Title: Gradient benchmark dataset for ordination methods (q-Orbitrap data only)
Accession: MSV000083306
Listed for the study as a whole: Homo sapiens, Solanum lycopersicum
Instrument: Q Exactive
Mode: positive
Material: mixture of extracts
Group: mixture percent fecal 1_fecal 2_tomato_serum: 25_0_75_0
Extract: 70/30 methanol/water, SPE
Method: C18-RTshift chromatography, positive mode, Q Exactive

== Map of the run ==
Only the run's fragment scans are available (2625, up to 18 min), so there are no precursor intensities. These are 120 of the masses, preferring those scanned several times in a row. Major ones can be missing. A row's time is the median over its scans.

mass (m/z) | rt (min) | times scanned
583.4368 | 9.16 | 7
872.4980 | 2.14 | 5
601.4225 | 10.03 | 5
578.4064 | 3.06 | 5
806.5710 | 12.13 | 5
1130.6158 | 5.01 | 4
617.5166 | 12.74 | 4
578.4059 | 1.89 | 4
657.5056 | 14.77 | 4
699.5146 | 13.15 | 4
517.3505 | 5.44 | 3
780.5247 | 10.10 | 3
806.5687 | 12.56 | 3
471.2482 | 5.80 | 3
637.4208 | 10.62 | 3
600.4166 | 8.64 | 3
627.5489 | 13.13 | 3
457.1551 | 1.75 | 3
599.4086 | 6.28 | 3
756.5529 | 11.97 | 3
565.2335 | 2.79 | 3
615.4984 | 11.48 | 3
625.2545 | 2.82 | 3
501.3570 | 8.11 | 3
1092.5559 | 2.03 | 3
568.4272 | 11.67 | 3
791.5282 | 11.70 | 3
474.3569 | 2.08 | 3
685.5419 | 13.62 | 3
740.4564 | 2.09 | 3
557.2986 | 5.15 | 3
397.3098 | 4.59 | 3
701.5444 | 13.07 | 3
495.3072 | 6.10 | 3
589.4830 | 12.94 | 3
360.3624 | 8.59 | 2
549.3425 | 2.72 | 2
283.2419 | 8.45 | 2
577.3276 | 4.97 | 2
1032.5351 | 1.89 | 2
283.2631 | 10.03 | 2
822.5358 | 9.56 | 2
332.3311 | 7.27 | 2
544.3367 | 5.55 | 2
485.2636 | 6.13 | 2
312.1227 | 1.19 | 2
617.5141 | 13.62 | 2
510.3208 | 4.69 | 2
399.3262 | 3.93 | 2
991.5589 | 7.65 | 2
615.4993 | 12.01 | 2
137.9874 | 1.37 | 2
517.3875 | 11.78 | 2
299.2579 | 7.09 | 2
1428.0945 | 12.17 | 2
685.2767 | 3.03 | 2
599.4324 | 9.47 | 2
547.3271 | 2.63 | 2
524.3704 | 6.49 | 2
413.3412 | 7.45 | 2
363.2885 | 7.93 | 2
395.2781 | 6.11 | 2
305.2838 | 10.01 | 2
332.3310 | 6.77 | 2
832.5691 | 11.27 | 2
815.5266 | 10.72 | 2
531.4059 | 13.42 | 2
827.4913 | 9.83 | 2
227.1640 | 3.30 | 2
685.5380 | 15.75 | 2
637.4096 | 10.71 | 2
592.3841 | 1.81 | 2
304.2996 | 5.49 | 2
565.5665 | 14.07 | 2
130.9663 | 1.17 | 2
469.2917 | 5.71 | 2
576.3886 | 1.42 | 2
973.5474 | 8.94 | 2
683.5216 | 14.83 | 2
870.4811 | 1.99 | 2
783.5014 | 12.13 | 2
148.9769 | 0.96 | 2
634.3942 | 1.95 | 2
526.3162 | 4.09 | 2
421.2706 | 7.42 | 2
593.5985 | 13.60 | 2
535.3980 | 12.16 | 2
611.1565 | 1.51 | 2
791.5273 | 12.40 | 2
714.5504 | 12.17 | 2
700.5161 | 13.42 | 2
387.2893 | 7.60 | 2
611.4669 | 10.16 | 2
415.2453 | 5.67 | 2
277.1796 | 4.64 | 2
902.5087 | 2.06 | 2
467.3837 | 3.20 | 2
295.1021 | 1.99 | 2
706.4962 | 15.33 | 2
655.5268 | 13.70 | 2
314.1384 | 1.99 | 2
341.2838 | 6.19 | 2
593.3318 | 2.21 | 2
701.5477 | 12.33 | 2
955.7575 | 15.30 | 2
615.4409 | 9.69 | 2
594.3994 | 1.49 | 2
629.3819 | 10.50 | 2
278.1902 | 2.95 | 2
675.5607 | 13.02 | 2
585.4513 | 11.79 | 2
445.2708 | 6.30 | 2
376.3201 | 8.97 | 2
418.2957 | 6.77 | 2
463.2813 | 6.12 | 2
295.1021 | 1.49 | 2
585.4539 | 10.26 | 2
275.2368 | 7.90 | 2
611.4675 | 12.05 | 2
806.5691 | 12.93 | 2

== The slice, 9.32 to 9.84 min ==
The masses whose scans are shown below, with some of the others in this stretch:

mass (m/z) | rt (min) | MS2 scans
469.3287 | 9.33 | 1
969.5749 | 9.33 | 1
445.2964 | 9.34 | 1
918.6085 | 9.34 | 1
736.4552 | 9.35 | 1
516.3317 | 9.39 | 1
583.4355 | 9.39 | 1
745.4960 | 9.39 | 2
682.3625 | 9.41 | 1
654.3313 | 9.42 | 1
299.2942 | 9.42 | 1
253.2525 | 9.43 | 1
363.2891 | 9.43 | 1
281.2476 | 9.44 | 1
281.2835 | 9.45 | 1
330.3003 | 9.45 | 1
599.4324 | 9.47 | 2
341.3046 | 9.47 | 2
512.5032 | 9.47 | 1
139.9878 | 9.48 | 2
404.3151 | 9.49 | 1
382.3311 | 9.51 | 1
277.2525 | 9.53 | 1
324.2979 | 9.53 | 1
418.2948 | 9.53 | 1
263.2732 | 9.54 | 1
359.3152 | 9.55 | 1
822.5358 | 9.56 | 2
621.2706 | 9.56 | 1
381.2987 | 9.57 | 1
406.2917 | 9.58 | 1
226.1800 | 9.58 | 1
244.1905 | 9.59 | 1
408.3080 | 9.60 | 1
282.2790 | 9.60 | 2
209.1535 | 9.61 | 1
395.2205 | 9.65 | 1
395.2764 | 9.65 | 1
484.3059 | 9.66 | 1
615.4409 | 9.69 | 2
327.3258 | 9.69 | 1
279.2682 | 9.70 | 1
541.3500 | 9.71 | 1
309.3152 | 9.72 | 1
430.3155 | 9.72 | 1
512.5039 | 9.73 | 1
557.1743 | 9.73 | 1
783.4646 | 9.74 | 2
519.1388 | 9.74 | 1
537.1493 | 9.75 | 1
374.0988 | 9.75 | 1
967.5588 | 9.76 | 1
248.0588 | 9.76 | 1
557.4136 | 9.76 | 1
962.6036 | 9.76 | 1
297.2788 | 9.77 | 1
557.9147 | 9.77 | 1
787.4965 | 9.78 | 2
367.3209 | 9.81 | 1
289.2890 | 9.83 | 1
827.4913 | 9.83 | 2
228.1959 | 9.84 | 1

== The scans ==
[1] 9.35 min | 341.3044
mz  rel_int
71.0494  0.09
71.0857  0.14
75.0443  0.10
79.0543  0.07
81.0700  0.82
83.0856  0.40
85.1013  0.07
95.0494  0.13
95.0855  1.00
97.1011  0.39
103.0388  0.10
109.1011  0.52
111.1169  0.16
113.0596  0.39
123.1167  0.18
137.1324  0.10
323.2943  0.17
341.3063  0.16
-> Probably MG 18:0, C21H42O4, as [M+H-H2O]+.
Annotated peaks:
  m/z 71.0494 C4H7O+
  m/z 71.0857 C5H11+
  m/z 75.0443 C3H7O2+
  m/z 79.0543 C6H7+
  m/z 81.0700 C6H9+
  m/z 83.0856 C6H11+
  m/z 85.1013 C6H13+
  m/z 95.0494 C6H7O+
  m/z 95.0855 C7H11+
  m/z 97.1011 C7H13+
  m/z 103.0388 C4H7O3+
  m/z 109.1011 C8H13+
  m/z 111.1169 C8H15+
  m/z 113.0596 C6H9O2+
  m/z 137.1324 C10H17+
  m/z 323.2943 C21H39O2+ (loss of H2O)
  m/z 341.3063 C21H41O3+ (precursor)

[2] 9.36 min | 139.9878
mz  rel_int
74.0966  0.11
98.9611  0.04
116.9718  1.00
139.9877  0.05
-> Reads as inorganic or metal-containing ion.

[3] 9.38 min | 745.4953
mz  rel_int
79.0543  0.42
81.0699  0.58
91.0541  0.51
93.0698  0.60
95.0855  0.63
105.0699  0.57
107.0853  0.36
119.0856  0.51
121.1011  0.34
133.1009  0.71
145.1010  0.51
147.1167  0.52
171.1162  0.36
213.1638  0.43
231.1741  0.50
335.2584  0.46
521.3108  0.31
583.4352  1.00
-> Fragments with one fitting formula: 171.1162 C13H15+, 145.1010 C11H13+, 119.0856 C9H11+, 107.0853 C8H11+, 105.0699 C8H9+, 95.0855 C7H11+, 93.0698 C7H9+, 91.0541 C7H7+, 81.0699 C6H9+, 79.0543 C6H7+. Candidate ion formulas, none certain: C47H70O5P+ 0.16; C37H69N4O11+ 0.14. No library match.

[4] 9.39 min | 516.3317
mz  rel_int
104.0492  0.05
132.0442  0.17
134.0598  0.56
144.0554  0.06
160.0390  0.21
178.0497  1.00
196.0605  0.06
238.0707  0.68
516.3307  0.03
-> Precursor ion composition C30H46NO6+; no structure assigned.
Annotated peaks:
  m/z 104.0492 C7H6N+
  m/z 132.0442 C8H6NO+
  m/z 134.0598 C8H8NO+
  m/z 160.0390 C9H6NO2+
  m/z 178.0497 C9H8NO3+
  m/z 196.0605 C9H10NO4+
  m/z 238.0707 C11H12NO5+
  m/z 516.3307 C30H46NO6+ (precursor)

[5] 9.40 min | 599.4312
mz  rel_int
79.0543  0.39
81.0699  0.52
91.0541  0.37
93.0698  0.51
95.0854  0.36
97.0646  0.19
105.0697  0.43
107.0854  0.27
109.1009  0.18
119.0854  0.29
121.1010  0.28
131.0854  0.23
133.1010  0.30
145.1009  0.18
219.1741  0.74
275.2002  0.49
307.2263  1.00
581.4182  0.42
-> Formula only (level 4): ion C37H59O6+; adduct uncertain.
Annotated peaks:
  m/z 79.0543 C6H7+
  m/z 81.0699 C6H9+
  m/z 91.0541 C7H7+
  m/z 93.0698 C7H9+
  m/z 95.0854 C7H11+
  m/z 97.0646 C6H9O+
  m/z 105.0697 C8H9+
  m/z 107.0854 C8H11+
  m/z 109.1009 C8H13+
  m/z 119.0854 C9H11+
  m/z 131.0854 C10H11+
  m/z 145.1009 C11H13+
  m/z 219.1741 C15H23O+
  m/z 275.2002 C18H27O2+
  m/z 307.2263 C19H31O3+
  m/z 581.4182 C37H57O5+ (loss of H2O)

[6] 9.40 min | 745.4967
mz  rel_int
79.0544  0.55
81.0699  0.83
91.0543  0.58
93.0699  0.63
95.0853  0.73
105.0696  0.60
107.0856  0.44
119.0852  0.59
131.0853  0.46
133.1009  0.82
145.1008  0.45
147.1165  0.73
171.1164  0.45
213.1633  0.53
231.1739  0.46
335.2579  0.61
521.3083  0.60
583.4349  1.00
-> Fragments with one fitting formula: 171.1164 C13H15+, 145.1008 C11H13+, 131.0853 C10H11+, 119.0852 C9H11+, 107.0856 C8H11+, 105.0696 C8H9+, 95.0853 C7H11+, 93.0699 C7H9+, 91.0543 C7H7+, 81.0699 C6H9+, 79.0544 C6H7+. No formula scored well. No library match.

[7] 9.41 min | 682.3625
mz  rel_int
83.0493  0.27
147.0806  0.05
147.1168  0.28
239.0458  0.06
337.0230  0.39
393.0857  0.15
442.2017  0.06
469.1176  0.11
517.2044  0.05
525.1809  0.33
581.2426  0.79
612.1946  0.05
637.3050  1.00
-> Mass differences fit C2H7N to 637.3050. Fragments with one fitting formula: 83.0493 C5H7O+. No formula scored well. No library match.

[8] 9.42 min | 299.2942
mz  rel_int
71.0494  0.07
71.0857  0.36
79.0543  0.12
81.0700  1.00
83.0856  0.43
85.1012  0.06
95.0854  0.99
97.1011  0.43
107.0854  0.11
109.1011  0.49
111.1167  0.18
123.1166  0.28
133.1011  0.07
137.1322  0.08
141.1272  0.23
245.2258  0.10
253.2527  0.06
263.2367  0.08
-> C19H39O2+; most likely C19H38O2 as [M+H]+. No structure assigned.
Ranked candidates for C19H38O2 [M+H]+:
  0.07 nonadec-10-ene-1,2-diol, CCCCCCCCC=CCCCCCCCC(O)CO
  0.05 10-hydroxynonadecan-2-one, CCCCCCCCCC(O)CCCCCCCC(C)=O
  0.88 none of these
Annotated peaks:
  m/z 71.0494 C4H7O+
  m/z 71.0857 C5H11+
  m/z 79.0543 C6H7+
  m/z 81.0700 C6H9+
  m/z 83.0856 C6H11+
  m/z 85.1012 C6H13+
  m/z 95.0854 C7H11+
  m/z 97.1011 C7H13+
  m/z 107.0854 C8H11+
  m/z 109.1011 C8H13+
  m/z 111.1167 C8H15+ (loss of C11H24O2)
  m/z 137.1322 C10H17+
  m/z 141.1272 C9H17O+ (loss of C10H22O)
  m/z 253.2527 C17H33O+ (loss of C2H6O)

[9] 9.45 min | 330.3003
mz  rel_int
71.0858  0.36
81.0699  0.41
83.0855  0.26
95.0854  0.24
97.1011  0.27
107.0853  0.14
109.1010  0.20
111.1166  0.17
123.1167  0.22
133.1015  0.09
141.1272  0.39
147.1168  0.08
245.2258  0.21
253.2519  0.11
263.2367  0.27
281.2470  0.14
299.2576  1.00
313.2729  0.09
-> Ion formula C19H40NO3+; adduct and structure open.
Annotated peaks:
  m/z 71.0858 C5H11+
  m/z 81.0699 C6H9+
  m/z 83.0855 C6H11+
  m/z 95.0854 C7H11+
  m/z 97.1011 C7H13+
  m/z 107.0853 C8H11+
  m/z 109.1010 C8H13+
  m/z 111.1166 C8H15+
  m/z 141.1272 C9H17O+ (loss of C10H23NO2)
  m/z 245.2258 C18H29+
  m/z 253.2519 C17H33O+ (loss of C2H7NO2)
  m/z 263.2367 C18H31O+
  m/z 281.2470 C18H33O2+
  m/z 299.2576 C18H35O3+ (loss of CH5N)
  m/z 313.2729 C19H37O3+ (loss of NH3)

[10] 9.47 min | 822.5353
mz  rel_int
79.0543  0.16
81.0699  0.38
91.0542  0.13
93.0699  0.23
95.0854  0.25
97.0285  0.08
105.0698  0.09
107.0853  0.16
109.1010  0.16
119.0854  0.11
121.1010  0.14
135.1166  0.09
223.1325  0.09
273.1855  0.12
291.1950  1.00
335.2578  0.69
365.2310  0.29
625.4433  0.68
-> C45H76NO12+; most likely C45H72O12 as [M+NH4]+. No structure assigned.
Annotated peaks:
  m/z 79.0543 C6H7+
  m/z 81.0699 C6H9+
  m/z 91.0542 C7H7+
  m/z 93.0699 C7H9+
  m/z 95.0854 C7H11+
  m/z 97.0285 C5H5O2+
  m/z 105.0698 C8H9+
  m/z 107.0853 C8H11+
  m/z 109.1010 C8H13+
  m/z 119.0854 C9H11+
  m/z 223.1325 C13H19O3+
  m/z 273.1855 C18H25O2+
  m/z 291.1950 C18H27O3+
  m/z 335.2578 C21H35O3+
  m/z 365.2310 C21H33O5+

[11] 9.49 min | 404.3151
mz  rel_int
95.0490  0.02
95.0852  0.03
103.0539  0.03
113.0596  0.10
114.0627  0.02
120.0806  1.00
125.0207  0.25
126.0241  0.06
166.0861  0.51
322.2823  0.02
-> [M+H]+, C25H41NO3, CCCCCCCCCCCCCCCC(=O)NC(Cc1ccccc1)C(=O)O, Phe-C16:0 [level 2] Could also be FA 16:0 amide of phenylalanine.
Annotated peaks:
  m/z 95.0852 C7H11+
  m/z 103.0539 C8H7+
  m/z 120.0806 C8H10N+
  m/z 166.0861 C9H12NO2+

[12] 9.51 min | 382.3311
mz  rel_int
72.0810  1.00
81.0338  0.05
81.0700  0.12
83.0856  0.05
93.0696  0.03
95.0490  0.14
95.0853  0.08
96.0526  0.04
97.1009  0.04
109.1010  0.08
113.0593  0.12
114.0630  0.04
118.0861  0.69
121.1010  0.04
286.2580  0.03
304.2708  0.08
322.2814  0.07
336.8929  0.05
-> Probably FA 18:1 amide of valine, C23H43NO3, as [M+H]+.
Annotated peaks:
  m/z 72.0810 C4H10N+
  m/z 81.0338 C5H5O+
  m/z 81.0700 C6H9+
  m/z 83.0856 C6H11+
  m/z 95.0490 C6H7O+
  m/z 95.0853 C7H11+
  m/z 109.1010 C8H13+
  m/z 113.0593 C6H9O2+
  m/z 118.0861 C5H12NO2+

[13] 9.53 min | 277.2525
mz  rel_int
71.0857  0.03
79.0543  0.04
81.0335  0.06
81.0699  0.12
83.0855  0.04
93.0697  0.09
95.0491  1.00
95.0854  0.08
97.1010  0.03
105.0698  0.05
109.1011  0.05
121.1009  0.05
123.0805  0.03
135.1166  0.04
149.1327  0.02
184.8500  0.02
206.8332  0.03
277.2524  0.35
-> Ion formula C19H33O+; adduct and structure open.
Ranked candidates for C19H32O [M+H]+:
  0.11 2-pentadec-14-enylfuran, C=CCCCCCCCCCCCCCc1ccco1
  0.89 none of these
Annotated peaks:
  m/z 79.0543 C6H7+ (loss of C13H26O)
  m/z 81.0335 C5H5O+ (loss of C14H28)
  m/z 81.0699 C6H9+ (loss of C13H24O)
  m/z 93.0697 C7H9+ (loss of C12H24O)
  m/z 95.0491 C6H7O+ (loss of C13H26)
  m/z 95.0854 C7H11+ (loss of C12H22O)
  m/z 105.0698 C8H9+ (loss of C11H24O)
  m/z 109.1011 C8H13+ (loss of C11H20O)
  m/z 277.2524 C19H33O+ (precursor)

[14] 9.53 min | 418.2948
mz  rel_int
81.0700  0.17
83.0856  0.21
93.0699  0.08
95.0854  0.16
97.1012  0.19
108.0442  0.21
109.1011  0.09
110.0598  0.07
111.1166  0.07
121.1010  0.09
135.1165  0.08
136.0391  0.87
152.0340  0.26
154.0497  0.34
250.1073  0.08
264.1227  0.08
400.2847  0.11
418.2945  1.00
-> Ion formula C25H40NO4+; adduct and structure open. Likely class: Benzene and substituted derivatives.
Annotated peaks:
  m/z 81.0700 C6H9+
  m/z 83.0856 C6H11+
  m/z 93.0699 C7H9+
  m/z 95.0854 C7H11+
  m/z 97.1012 C7H13+
  m/z 108.0442 C6H6NO+
  m/z 109.1011 C8H13+
  m/z 110.0598 C6H8NO+
  m/z 111.1166 C8H15+
  m/z 136.0391 C7H6NO2+
  m/z 152.0340 C7H6NO3+
  m/z 154.0497 C7H8NO3+
  m/z 250.1073 C13H16NO4+ (loss of C12H24)
  m/z 264.1227 C14H18NO4+ (loss of C11H22)
  m/z 400.2847 C25H38NO3+ (loss of H2O)
  m/z 418.2945 C25H40NO4+ (precursor)

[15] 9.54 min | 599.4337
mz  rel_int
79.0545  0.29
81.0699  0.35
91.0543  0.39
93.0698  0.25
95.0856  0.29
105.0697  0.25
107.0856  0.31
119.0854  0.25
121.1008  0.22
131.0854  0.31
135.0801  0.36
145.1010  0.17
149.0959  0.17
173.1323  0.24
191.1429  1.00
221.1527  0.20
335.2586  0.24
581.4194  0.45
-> Fragments with one fitting formula: 173.1323 C13H17+, 149.0959 C10H13O+, 145.1010 C11H13+, 135.0801 C9H11O+, 131.0854 C10H11+, 119.0854 C9H11+, 107.0856 C8H11+, 105.0697 C8H9+, 95.0856 C7H11+, 93.0698 C7H9+, 91.0543 C7H7+, 81.0699 C6H9+, 79.0545 C6H7+. No formula scored well. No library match.

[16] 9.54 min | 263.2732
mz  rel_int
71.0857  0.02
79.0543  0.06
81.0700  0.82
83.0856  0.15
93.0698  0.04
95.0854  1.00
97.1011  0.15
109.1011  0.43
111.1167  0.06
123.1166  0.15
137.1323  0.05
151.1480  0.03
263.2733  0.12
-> Ion formula C19H35+; adduct and structure open.
Annotated peaks:
  m/z 79.0543 C6H7+ (loss of C13H28)
  m/z 81.0700 C6H9+ (loss of C13H26)
  m/z 83.0856 C6H11+ (loss of C13H24)
  m/z 95.0854 C7H11+ (loss of C12H24)
  m/z 97.1011 C7H13+ (loss of C12H22)
  m/z 109.1011 C8H13+ (loss of C11H22)
  m/z 111.1167 C8H15+ (loss of C11H20)
  m/z 137.1323 C10H17+ (loss of C9H18)
  m/z 263.2733 C19H35+ (precursor)

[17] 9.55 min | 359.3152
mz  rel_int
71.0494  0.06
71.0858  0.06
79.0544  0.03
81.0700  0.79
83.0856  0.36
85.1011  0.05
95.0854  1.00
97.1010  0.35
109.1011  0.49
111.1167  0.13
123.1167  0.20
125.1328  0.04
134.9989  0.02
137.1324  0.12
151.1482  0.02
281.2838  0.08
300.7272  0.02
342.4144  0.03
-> C21H43O4+; most likely C21H42O4 as [M+H]+. No structure assigned. Likely class: Fatty Acyls.
Ranked candidates for C21H42O4 [M+H]+:
  0.19 CCCCCCCCCCCCCCCC(O)CC(O)COC(C)=O (in silico)
  0.03 methyl 3,8-dihydroxyicosanoate, CCCCCCCCCCCCC(O)CCCCC(O)CC(=O)OC
  0.78 none of these
Annotated peaks:
  m/z 71.0494 C4H7O+
  m/z 71.0858 C5H11+
  m/z 81.0700 C6H9+
  m/z 83.0856 C6H11+
  m/z 85.1011 C6H13+
  m/z 95.0854 C7H11+
  m/z 97.1010 C7H13+
  m/z 109.1011 C8H13+
  m/z 111.1167 C8H15+
  m/z 125.1328 C9H17+
  m/z 137.1324 C10H17+
  m/z 281.2838 C19H37O+ (loss of C2H6O3)

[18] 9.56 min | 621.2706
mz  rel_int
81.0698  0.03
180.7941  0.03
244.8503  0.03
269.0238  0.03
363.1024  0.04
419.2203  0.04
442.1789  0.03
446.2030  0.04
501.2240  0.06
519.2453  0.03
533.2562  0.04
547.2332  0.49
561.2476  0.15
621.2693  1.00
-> Tentative composition C36H37N4O6+.
Annotated peaks:
  m/z 81.0698 C6H9+
  m/z 363.1024 C25H15O3+
  m/z 419.2203 C27H31O4+
  m/z 442.1789 C31H24NO2+ (loss of C5H13N3O4)
  m/z 501.2240 C29H31N3O5+•
  m/z 547.2332 C33H31N4O4+ (loss of C3H6O2)
  m/z 561.2476 C34H33N4O4+ (loss of C2H4O2)
  m/z 621.2693 C36H37N4O6+ (precursor)

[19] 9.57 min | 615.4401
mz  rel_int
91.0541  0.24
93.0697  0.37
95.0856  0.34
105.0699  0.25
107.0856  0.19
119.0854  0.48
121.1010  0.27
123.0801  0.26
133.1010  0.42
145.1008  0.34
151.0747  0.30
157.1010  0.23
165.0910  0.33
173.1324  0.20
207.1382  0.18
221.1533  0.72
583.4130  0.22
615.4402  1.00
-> Tentative composition C41H59O4+.
Annotated peaks:
  m/z 91.0541 C7H7+
  m/z 93.0697 C7H9+
  m/z 95.0856 C7H11+
  m/z 105.0699 C8H9+
  m/z 107.0856 C8H11+
  m/z 119.0854 C9H11+
  m/z 123.0801 C8H11O+
  m/z 145.1008 C11H13+
  m/z 151.0747 C9H11O2+
  m/z 157.1010 C12H13+
  m/z 165.0910 C10H13O2+
  m/z 173.1324 C13H17+
  m/z 207.1382 C13H19O2+
  m/z 221.1533 C14H21O2+
  m/z 583.4130 C40H55O3+ (loss of CH4O)
  m/z 615.4402 C41H59O4+ (precursor)

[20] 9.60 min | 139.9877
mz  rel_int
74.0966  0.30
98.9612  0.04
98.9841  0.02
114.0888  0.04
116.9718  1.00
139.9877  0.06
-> Reads as inorganic or metal-containing ion.

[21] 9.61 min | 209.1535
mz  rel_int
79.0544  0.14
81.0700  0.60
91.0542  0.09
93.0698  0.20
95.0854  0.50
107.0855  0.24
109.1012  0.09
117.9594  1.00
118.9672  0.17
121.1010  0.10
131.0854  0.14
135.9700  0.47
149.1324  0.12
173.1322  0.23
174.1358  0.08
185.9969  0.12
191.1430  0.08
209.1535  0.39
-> Ion formula C13H21O2+; adduct and structure open.
Annotated peaks:
  m/z 79.0544 C6H7+ (loss of C7H14O2)
  m/z 81.0700 C6H9+ (loss of C7H12O2)
  m/z 91.0542 C7H7+ (loss of C6H14O2)
  m/z 93.0698 C7H9+ (loss of C6H12O2)
  m/z 95.0854 C7H11+ (loss of C6H10O2)
  m/z 107.0855 C8H11+ (loss of C5H10O2)
  m/z 109.1012 C8H13+ (loss of C5H8O2)
  m/z 131.0854 C10H11+
  m/z 149.1324 C11H17+ (loss of C2H4O2)
  m/z 173.1322 C13H17+ (loss of 2 H2O)
  m/z 191.1430 C13H19O+ (loss of H2O)
  m/z 209.1535 C13H21O2+ (precursor)

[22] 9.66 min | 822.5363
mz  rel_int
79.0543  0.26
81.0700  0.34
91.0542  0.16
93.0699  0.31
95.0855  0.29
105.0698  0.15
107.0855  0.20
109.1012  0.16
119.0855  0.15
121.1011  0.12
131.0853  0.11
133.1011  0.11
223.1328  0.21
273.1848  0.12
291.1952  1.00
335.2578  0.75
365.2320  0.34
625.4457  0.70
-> C45H76NO12+; most likely C45H72O12 as [M+NH4]+. No structure assigned.
Annotated peaks:
  m/z 79.0543 C6H7+
  m/z 81.0700 C6H9+
  m/z 91.0542 C7H7+
  m/z 93.0699 C7H9+
  m/z 95.0855 C7H11+
  m/z 105.0698 C8H9+
  m/z 107.0855 C8H11+
  m/z 109.1012 C8H13+
  m/z 119.0855 C9H11+
  m/z 131.0853 C10H11+
  m/z 223.1328 C13H19O3+
  m/z 273.1848 C18H25O2+
  m/z 291.1952 C18H27O3+
  m/z 335.2578 C21H35O3+
  m/z 365.2320 C21H33O5+
  m/z 625.4457 C39H61O6+ (loss of C6H15NO6)

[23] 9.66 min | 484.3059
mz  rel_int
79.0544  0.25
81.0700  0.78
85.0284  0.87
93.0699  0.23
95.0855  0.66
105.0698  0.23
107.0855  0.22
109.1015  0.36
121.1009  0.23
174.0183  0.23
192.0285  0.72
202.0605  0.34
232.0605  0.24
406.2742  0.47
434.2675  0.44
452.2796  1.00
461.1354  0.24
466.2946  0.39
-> Tentative composition C29H42NO5+.
Annotated peaks:
  m/z 79.0544 C6H7+
  m/z 81.0700 C6H9+
  m/z 85.0284 C4H5O2+
  m/z 93.0699 C7H9+
  m/z 95.0855 C7H11+
  m/z 105.0698 C8H9+
  m/z 107.0855 C8H11+
  m/z 109.1015 C8H13+
  m/z 192.0285 C9H6NO4+
  m/z 232.0605 C12H10NO4+
  m/z 406.2742 C27H36NO2+ (loss of C2H6O3)
  m/z 434.2675 C28H36NO3+
  m/z 452.2796 C28H38NO4+ (loss of CH4O)
  m/z 466.2946 C29H40NO4+ (loss of H2O)

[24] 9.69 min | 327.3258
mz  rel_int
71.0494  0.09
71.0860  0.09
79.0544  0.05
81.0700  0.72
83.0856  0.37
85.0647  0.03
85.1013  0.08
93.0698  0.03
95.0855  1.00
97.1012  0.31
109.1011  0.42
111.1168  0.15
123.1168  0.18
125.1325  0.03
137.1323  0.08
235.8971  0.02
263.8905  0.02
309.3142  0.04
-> C21H43O2+; most likely C21H42O2 as [M+H]+. No structure assigned.
Annotated peaks:
  m/z 71.0494 C4H7O+
  m/z 71.0860 C5H11+
  m/z 79.0544 C6H7+
  m/z 81.0700 C6H9+
  m/z 83.0856 C6H11+
  m/z 85.1013 C6H13+
  m/z 95.0855 C7H11+
  m/z 97.1012 C7H13+
  m/z 109.1011 C8H13+
  m/z 111.1168 C8H15+
  m/z 137.1323 C10H17+
  m/z 309.3142 C21H41O+ (loss of H2O)

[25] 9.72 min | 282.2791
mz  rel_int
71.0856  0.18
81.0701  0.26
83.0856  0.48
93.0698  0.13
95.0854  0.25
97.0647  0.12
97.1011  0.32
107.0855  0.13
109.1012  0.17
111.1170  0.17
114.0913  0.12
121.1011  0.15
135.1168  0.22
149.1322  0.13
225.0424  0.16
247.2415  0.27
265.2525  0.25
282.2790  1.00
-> Tentatively the lipid FA 18:1 amide (C18H35NO, [M+H]+).
Annotated peaks:
  m/z 71.0856 C5H11+
  m/z 81.0701 C6H9+
  m/z 83.0856 C6H11+ (loss of C12H25NO)
  m/z 93.0698 C7H9+
  m/z 95.0854 C7H11+ (loss of C11H25NO)
  m/z 97.0647 C6H9O+ (loss of C12H27N)
  m/z 97.1011 C7H13+ (loss of C11H23NO)
  m/z 107.0855 C8H11+
  m/z 109.1012 C8H13+ (loss of C10H23NO)
  m/z 111.1170 C8H15+ (loss of C10H21NO)
  m/z 114.0913 C6H12NO+ (loss of C12H24)
  m/z 149.1322 C11H17+
  m/z 247.2415 C18H31+ (loss of H2O + NH3)
  m/z 265.2525 C18H33O+ (loss of NH3)
  m/z 282.2790 C18H36NO+ (precursor)

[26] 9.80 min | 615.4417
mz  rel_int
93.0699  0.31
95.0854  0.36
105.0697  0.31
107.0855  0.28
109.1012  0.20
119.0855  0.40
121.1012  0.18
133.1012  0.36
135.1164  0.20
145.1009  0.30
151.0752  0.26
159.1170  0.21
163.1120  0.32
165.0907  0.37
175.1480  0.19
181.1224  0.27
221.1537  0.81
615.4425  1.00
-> Tentative composition C41H59O4+.
Annotated peaks:
  m/z 93.0699 C7H9+
  m/z 95.0854 C7H11+
  m/z 105.0697 C8H9+
  m/z 107.0855 C8H11+
  m/z 109.1012 C8H13+
  m/z 119.0855 C9H11+
  m/z 145.1009 C11H13+
  m/z 151.0752 C9H11O2+
  m/z 159.1170 C12H15+
  m/z 163.1120 C11H15O+
  m/z 165.0907 C10H13O2+
  m/z 175.1480 C13H19+
  m/z 181.1224 C11H17O2+
  m/z 221.1537 C14H21O2+
  m/z 615.4425 C41H59O4+ (precursor)

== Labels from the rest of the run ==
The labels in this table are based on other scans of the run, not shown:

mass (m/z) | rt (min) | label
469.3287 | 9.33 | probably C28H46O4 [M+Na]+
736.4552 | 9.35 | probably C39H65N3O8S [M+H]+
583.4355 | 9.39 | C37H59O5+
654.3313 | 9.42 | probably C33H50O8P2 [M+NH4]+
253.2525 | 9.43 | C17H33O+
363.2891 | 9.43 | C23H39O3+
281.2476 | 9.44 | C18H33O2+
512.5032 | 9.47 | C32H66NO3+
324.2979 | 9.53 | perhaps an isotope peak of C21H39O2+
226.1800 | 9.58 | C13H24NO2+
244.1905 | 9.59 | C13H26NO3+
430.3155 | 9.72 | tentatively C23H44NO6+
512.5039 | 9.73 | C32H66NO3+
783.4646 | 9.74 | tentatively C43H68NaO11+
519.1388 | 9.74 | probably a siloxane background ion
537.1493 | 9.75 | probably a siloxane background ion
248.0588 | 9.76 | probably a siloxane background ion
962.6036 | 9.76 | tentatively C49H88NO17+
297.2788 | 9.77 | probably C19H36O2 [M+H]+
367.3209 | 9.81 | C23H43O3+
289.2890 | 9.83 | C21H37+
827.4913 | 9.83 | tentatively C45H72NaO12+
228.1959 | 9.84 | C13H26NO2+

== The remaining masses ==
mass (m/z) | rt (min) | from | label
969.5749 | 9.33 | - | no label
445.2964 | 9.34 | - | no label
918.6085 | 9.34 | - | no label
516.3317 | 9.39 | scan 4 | C30H46NO6+
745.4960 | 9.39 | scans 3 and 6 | no label
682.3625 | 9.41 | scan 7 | no label
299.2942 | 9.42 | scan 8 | probably C19H38O2 [M+H]+
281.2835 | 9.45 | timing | probably [M+H-H2O]+ of the molecule that gives 299.2942 (C19H38O2)
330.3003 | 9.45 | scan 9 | C19H40NO3+
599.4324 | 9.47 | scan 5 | C37H59O6+
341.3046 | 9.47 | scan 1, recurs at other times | likely MG 18:0, C21H42O4 [M+H-H2O]+ (perhaps background, or a peak's tail)
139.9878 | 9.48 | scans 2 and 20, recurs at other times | probably an inorganic or metal-containing ion (perhaps background, or a peak's tail)
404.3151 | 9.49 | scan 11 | putatively Phe-C16:0 or an isomer, C25H41NO3 [M+H]+
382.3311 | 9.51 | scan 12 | likely FA 18:1 amide of valine, C23H43NO3 [M+H]+
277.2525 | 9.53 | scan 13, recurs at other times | C19H33O+ (perhaps background, or a peak's tail)
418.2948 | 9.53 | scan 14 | C25H40NO4+
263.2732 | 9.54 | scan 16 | C19H35+
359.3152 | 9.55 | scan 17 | probably C21H42O4 [M+H]+
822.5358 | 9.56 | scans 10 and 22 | probably C45H72O12 [M+NH4]+
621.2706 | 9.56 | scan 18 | tentatively C36H37N4O6+
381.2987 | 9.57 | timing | probably [M+Na]+ of the molecule that gives 359.3152 (C21H42O4)
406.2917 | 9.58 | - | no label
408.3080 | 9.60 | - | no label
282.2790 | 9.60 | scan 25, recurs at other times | tentatively FA 18:1 amide, C18H35NO [M+H]+, usually a lab contaminant (perhaps background, or a peak's tail)
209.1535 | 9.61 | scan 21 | C13H21O2+
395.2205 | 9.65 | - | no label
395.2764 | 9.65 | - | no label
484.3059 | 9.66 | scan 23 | tentatively C29H42NO5+
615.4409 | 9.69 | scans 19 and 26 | tentatively C41H59O4+
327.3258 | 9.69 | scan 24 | probably C21H42O2 [M+H]+
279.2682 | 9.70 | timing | probably [M+H-H2O]+ of the molecule that gives 297.2788 (C19H36O2)
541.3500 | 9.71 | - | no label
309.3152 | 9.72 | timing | probably [M+H-H2O]+ of the molecule that gives 327.3258 (C21H42O2)
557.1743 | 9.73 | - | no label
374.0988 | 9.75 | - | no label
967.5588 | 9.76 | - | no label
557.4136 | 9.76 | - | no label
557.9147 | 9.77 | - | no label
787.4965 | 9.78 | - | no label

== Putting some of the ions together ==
- At 9.42 min, 2 masses probably come from one molecule, C19H38O2: 299.2942 [M+H]+ and 281.2835 [M+H-H2O]+.
- At 9.55 min, 2 masses probably come from one molecule, C21H42O4: 359.3152 [M+H]+ and 381.2987 [M+Na]+.
- At 9.69 min, 2 masses probably come from one molecule, C21H42O2: 327.3258 [M+H]+ and 309.3152 [M+H-H2O]+.
- At 9.77 min, 2 masses probably come from one molecule, C19H36O2: 297.2788 [M+H]+ and 279.2682 [M+H-H2O]+.